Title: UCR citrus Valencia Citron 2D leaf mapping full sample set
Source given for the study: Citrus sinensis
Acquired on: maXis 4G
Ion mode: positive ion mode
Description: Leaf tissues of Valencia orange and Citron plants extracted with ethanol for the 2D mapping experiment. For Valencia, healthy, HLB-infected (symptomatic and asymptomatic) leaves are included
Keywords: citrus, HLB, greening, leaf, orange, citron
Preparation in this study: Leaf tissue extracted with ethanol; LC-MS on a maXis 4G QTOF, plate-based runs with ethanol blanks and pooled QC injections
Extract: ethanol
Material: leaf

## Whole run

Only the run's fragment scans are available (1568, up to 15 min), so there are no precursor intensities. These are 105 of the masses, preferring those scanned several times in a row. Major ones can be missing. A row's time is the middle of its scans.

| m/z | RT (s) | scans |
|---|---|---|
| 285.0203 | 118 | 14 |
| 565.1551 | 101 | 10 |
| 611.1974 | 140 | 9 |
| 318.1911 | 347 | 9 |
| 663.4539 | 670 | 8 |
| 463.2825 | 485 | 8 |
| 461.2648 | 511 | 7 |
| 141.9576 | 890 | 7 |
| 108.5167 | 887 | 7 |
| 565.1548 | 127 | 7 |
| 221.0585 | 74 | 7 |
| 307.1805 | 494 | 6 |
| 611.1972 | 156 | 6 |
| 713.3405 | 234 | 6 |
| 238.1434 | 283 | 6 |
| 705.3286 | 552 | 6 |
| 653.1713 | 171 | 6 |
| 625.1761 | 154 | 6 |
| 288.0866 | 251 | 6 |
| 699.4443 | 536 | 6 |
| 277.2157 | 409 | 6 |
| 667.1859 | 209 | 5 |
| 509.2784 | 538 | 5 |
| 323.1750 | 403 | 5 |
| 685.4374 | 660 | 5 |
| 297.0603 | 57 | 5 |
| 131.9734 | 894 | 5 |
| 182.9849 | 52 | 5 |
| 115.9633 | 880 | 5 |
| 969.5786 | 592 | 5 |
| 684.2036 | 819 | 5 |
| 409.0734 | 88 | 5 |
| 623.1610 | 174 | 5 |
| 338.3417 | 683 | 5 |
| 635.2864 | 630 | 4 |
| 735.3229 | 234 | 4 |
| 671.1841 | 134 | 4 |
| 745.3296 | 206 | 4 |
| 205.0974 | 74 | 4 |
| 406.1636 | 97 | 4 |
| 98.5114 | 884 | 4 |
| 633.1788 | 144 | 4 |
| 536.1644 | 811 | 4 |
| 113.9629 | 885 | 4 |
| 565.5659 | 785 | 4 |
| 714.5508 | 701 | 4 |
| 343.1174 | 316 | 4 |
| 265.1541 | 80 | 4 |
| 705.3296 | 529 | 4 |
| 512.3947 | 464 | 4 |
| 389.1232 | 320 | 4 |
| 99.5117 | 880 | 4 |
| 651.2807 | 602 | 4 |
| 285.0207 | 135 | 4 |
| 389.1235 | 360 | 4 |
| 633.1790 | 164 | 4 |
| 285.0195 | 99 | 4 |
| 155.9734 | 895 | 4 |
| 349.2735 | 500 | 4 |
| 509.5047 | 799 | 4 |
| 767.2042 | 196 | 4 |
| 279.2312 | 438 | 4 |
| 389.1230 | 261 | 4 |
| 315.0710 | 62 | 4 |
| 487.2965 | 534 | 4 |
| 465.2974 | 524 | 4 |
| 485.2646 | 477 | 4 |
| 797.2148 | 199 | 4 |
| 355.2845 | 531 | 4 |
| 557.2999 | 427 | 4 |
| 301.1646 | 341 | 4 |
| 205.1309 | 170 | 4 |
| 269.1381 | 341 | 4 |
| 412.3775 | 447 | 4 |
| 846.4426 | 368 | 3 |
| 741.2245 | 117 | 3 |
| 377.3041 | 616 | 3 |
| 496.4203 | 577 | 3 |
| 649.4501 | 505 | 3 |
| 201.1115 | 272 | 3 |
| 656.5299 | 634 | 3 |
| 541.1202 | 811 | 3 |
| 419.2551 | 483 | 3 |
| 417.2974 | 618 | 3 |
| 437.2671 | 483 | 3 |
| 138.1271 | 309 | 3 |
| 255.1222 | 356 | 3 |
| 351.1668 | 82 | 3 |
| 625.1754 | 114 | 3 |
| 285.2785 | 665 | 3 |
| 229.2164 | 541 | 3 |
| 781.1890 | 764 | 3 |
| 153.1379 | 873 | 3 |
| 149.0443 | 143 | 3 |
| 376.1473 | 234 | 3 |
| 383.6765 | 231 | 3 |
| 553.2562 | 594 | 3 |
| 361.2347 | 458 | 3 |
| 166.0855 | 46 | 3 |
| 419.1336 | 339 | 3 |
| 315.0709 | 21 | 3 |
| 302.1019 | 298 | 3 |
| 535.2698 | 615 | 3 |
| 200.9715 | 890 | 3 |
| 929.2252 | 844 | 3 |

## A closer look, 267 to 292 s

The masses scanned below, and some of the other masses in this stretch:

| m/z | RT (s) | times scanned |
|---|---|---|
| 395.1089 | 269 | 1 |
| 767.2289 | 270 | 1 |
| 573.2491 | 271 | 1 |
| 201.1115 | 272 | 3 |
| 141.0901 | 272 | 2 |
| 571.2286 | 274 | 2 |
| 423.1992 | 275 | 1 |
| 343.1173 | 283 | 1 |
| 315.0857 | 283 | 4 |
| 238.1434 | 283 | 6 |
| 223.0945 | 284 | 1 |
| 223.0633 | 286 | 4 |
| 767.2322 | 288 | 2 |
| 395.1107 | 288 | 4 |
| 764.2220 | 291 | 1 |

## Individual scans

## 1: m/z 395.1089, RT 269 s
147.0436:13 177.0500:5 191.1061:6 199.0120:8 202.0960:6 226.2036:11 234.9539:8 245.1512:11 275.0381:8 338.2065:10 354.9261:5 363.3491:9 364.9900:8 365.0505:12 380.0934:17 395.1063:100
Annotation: Tentative composition C20H20NaO7+. Another ion of the same compound would help confirm this.

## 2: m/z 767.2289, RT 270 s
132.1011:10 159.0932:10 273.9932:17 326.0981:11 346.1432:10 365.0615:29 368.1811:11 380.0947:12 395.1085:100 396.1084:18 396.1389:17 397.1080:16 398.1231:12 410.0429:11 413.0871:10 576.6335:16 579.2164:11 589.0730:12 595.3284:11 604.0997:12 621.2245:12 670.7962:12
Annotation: Tentative composition C40H40NaO14+. This scan alone may not settle the call.

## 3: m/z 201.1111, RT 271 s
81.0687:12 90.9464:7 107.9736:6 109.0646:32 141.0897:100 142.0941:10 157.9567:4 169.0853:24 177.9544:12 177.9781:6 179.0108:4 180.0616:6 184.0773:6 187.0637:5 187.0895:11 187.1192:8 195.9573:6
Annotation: Composition C10H17O4+; not identified further. This scan alone may not settle the call.
Chance of each structure for C10H16O4 [M+H]+:
  dimethyl cyclohexanedicarboxylate, COC(=O)C1CCC(C(=O)OC)CC1 (20%)
  dimethyl 2-methyl-5-methylidenehexanedioate, C=C(CCC(C)C(=O)OC)C(=O)OC (5%)
  not listed (75%)
Fragment ions:
  m/z 169.0853 C9H13O3+ (CH4O lost)
  m/z 141.0897 C8H13O2+ (C2H4O2 lost)
  m/z 109.0646 C7H9O+ (C3H8O3 lost)
  m/z 81.0687 C6H9+ (C4H8O4 lost)

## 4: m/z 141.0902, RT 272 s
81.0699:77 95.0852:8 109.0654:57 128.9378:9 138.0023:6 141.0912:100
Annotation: Ion C8H13O2+, likely [M+H]+ of C8H12O2; structure open.
Chance of each structure for C8H12O2 [M+H]+:
  C=C1CC(C(=O)OC)C1C (7%)
  methyl 2-prop-1-en-2-ylbut-2-enoate, C=C(C)C(=CC)C(=O)OC (6%)
  methyl (4S)-4-methylcyclopentene-1-carboxylate, COC(=O)C1=CCC(C)C1 (6%)
  methyl 3,3-dimethylcyclobutene-1-carboxylate, COC(=O)C1=CC(C)(C)C1 (4%)
  methyl 3,4-dimethylcyclobutene-1-carboxylate, COC(=O)C1=CC(C)C1C (3%)
  not listed (74%)
Fragment ions:
  m/z 141.0912 C8H13O2+ (precursor)
  m/z 109.0654 C7H9O+ (CH4O lost)
  m/z 95.0852 C7H11+ (CH2O2 lost)
  m/z 81.0699 C6H9+ (C2H4O2 lost)

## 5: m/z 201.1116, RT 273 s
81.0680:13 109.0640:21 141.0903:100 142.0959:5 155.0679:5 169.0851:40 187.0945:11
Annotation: Ion C10H17O4+, likely [M+H]+ of C10H16O4; structure open.
Chance of each structure for C10H16O4 [M+H]+:
  dimethyl cyclohexanedicarboxylate, COC(=O)C1CCC(C(=O)OC)CC1 (21%)
  dimethyl cyclohexane-1,1-dicarboxylate, COC(=O)C1(C(=O)OC)CCCCC1 (8%)
  dimethyl (1R,2R)-cyclohexane-1,2-dicarboxylate, COC(=O)C1CCCCC1C(=O)OC (4%)
  dimethyl 3-methylcyclopentane-1,1-dicarboxylate, COC(=O)C1(C(=O)OC)CCC(C)C1 (4%)
  not listed (63%)
Fragment ions:
  m/z 187.0945 C9H15O4+ (CH2 lost)
  m/z 169.0851 C9H13O3+ (CH4O lost)
  m/z 141.0903 C8H13O2+ (C2H4O2 lost)
  m/z 109.0640 C7H9O+ (C3H8O3 lost)

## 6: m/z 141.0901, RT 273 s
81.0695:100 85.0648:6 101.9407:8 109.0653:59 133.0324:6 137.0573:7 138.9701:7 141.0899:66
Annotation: Composition C8H13O2+; not identified further.
Fragment ions:
  m/z 141.0899 C8H13O2+ (precursor)
  m/z 109.0653 C7H9O+ (CH4O lost)
  m/z 85.0648 C5H9O+ (C3H4O lost)
  m/z 81.0695 C6H9+ (C2H4O2 lost)

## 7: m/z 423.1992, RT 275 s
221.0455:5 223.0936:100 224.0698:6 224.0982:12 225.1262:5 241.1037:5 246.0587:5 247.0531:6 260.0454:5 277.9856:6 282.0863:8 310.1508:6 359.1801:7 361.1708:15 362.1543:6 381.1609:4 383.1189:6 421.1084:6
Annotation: Comes out with scan 5, and the two masses fit one molecule, C10H16O4, as [M+H]+ there and [2M+Na]+ here. That would make the ion C20H32NaO8+.
Fragment ions:
  m/z 359.1801 C19H28NaO5+ (CH2O2 + H2O lost)
  m/z 241.1037 C10H18NaO5+ (C10H14O3 lost)
  m/z 223.0936 C10H16NaO4+
  m/z 221.0455 C11H9O5+

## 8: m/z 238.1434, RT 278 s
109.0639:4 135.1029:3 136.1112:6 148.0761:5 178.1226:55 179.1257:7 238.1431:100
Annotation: Ion C13H20NO3+, likely [M+H]+ of C13H19NO3; structure open. This scan alone may not settle the call.
Fragment ions:
  m/z 238.1431 C13H20NO3+ (precursor)
  m/z 178.1226 C11H16NO+ (C2H4O2 lost)
  m/z 148.0761 C9H10NO+ (C4H10O2 lost)
  m/z 136.1112 C9H14N+ (C4H6O3 lost)
  m/z 109.0639 C7H9O+ (C6H11NO2 lost)

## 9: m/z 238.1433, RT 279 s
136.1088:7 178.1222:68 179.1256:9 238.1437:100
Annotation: Ion C13H20NO3+, likely [M+H]+ of C13H19NO3; structure open.
Fragment ions:
  m/z 238.1437 C13H20NO3+ (precursor)
  m/z 178.1222 C11H16NO+ (C2H4O2 lost)

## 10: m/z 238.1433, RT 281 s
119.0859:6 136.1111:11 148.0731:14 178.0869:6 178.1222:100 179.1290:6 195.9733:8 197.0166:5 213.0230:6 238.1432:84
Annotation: Ion C13H20NO3+, likely [M+H]+ of C13H19NO3; structure open.
Fragment ions:
  m/z 238.1432 C13H20NO3+ (precursor)
  m/z 178.1222 C11H16NO+ (C2H4O2 lost)
  m/z 178.0869 C10H12NO2+ (C3H8O lost)
  m/z 136.1111 C9H14N+ (C4H6O3 lost)
  m/z 119.0859 C9H11+ (C4H9NO3 lost)

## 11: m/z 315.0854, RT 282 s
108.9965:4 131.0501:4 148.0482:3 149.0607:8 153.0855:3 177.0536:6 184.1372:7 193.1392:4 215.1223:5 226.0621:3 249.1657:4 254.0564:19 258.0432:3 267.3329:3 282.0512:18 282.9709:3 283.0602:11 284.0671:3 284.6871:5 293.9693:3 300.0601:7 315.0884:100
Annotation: Ion C17H15O6+, likely [M+H]+ of C17H14O6; structure open.

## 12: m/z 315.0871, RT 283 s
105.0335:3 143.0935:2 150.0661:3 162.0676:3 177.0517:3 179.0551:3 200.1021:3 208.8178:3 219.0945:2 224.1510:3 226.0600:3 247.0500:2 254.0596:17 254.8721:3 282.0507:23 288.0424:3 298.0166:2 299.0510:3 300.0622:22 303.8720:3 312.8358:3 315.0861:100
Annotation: Ion C17H15O6+, likely [M+H]+ of C17H14O6; structure open.
Fragment ions:
  m/z 315.0861 C17H15O6+ (precursor)
  m/z 105.0335 C7H5O+

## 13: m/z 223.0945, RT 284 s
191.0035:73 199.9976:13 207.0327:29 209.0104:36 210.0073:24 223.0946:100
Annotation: Likely siloxane background ion. This scan alone may not settle the call.

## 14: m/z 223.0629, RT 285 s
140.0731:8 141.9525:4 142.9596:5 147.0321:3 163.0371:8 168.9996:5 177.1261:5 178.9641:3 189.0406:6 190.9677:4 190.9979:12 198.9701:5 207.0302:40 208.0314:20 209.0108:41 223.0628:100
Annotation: Likely siloxane background ion.

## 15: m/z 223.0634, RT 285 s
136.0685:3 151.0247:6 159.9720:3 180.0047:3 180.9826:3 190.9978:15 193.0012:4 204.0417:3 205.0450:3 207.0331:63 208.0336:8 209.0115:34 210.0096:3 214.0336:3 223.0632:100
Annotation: Likely siloxane background ion. This scan alone may not settle the call.

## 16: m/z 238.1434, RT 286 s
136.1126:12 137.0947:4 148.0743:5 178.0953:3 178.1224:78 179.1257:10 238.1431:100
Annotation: Ion C13H20NO3+, likely [M+H]+ of C13H19NO3; structure open. This scan alone may not settle the call.
Fragment ions:
  m/z 238.1431 C13H20NO3+ (precursor)
  m/z 178.1224 C11H16NO+ (C2H4O2 lost)
  m/z 148.0743 C9H10NO+ (C4H10O2 lost)
  m/z 137.0947 C9H13O+ (C4H7NO2 lost)
  m/z 136.1126 C9H14N+ (C4H6O3 lost)

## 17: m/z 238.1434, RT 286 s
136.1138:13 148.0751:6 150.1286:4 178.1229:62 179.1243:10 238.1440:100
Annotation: Ion C13H20NO3+, likely [M+H]+ of C13H19NO3; structure open. This scan alone may not settle the call.
Fragment ions:
  m/z 238.1440 C13H20NO3+ (precursor)
  m/z 178.1229 C11H16NO+ (C2H4O2 lost)
  m/z 150.1286 C10H16N+ (C3H4O3 lost)
  m/z 148.0751 C9H10NO+ (C4H10O2 lost)

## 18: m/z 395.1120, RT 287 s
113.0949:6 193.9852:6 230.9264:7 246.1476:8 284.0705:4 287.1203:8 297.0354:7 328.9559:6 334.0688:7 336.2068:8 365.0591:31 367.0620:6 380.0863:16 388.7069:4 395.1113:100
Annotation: Ion C20H20NaO7+, likely [M+Na]+ of C20H20O7; structure open. This scan alone may not settle the call.
Chance of each structure for C20H20O7 [M+Na]+:
  Quercetin Pentamethyl Ether, COc1cc(OC)c2c(=O)c(OC)c(-c3ccc(OC)c(OC)c3)oc2c1 (11%)
  not listed (89%)
Fragment ions:
  m/z 395.1113 C20H20NaO7+ (precursor)
  m/z 365.0591 C18H14NaO7+ (C2H6 lost)
  m/z 297.0354 C14H10NaO6+ (C6H10O lost)
  m/z 113.0949 C7H13O+

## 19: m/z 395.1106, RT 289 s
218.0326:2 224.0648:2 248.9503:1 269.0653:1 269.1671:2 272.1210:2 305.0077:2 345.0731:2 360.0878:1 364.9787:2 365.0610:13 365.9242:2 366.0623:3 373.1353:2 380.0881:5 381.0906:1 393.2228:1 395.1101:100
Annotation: Tentative composition C20H20NaO7+.
Fragment ions:
  m/z 395.1101 C20H20NaO7+ (precursor)
  m/z 365.0610 C18H14NaO7+ (C2H6 lost)
  m/z 269.0653 C12H13O7+ (C8H7Na lost)

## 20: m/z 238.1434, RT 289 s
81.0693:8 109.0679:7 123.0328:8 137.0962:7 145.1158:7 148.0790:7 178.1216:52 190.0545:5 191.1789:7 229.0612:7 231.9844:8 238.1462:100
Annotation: Precursor loses C2H4O2 to 178.1216. Candidate ion formulas, none certain: C13H20NO3+ 0.22.

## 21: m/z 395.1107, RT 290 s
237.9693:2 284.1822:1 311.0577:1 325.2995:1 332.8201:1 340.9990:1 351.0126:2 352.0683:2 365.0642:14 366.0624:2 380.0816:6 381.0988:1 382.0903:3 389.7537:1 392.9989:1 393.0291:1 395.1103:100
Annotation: Ion C20H20NaO7+, likely [M+Na]+ of C20H20O7; structure open.

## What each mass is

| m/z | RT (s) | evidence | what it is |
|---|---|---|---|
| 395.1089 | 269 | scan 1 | tentatively C20H20NaO7+ |
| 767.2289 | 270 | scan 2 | tentatively C40H40NaO14+ |
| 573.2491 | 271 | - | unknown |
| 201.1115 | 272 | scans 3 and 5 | probably C10H16O4 [M+H]+ |
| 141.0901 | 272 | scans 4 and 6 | probably C8H12O2 [M+H]+ |
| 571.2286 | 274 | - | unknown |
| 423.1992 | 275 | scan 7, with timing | probably [2M+Na]+ of the molecule that gives 201.1115 (C10H16O4) |
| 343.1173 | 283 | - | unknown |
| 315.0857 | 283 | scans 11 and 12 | probably C17H14O6 [M+H]+ |
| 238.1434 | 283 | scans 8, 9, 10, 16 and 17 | probably C13H19NO3 [M+H]+ |
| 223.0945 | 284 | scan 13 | probably a siloxane background ion |
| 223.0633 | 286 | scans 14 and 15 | probably a siloxane background ion |
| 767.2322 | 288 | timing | probably [2M+Na]+ of the molecule that gives 395.1107 (C20H20O7) |
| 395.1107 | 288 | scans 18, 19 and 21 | probably C20H20O7 [M+Na]+ |
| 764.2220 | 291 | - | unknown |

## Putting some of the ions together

- At 272 s, 2 masses probably come from one molecule, C10H16O4: 201.1115 [M+H]+ and 423.1992 [2M+Na]+.
- At 288 s, 2 masses probably come from one molecule, C20H20O7: 395.1107 [M+Na]+ and 767.2322 [2M+Na]+.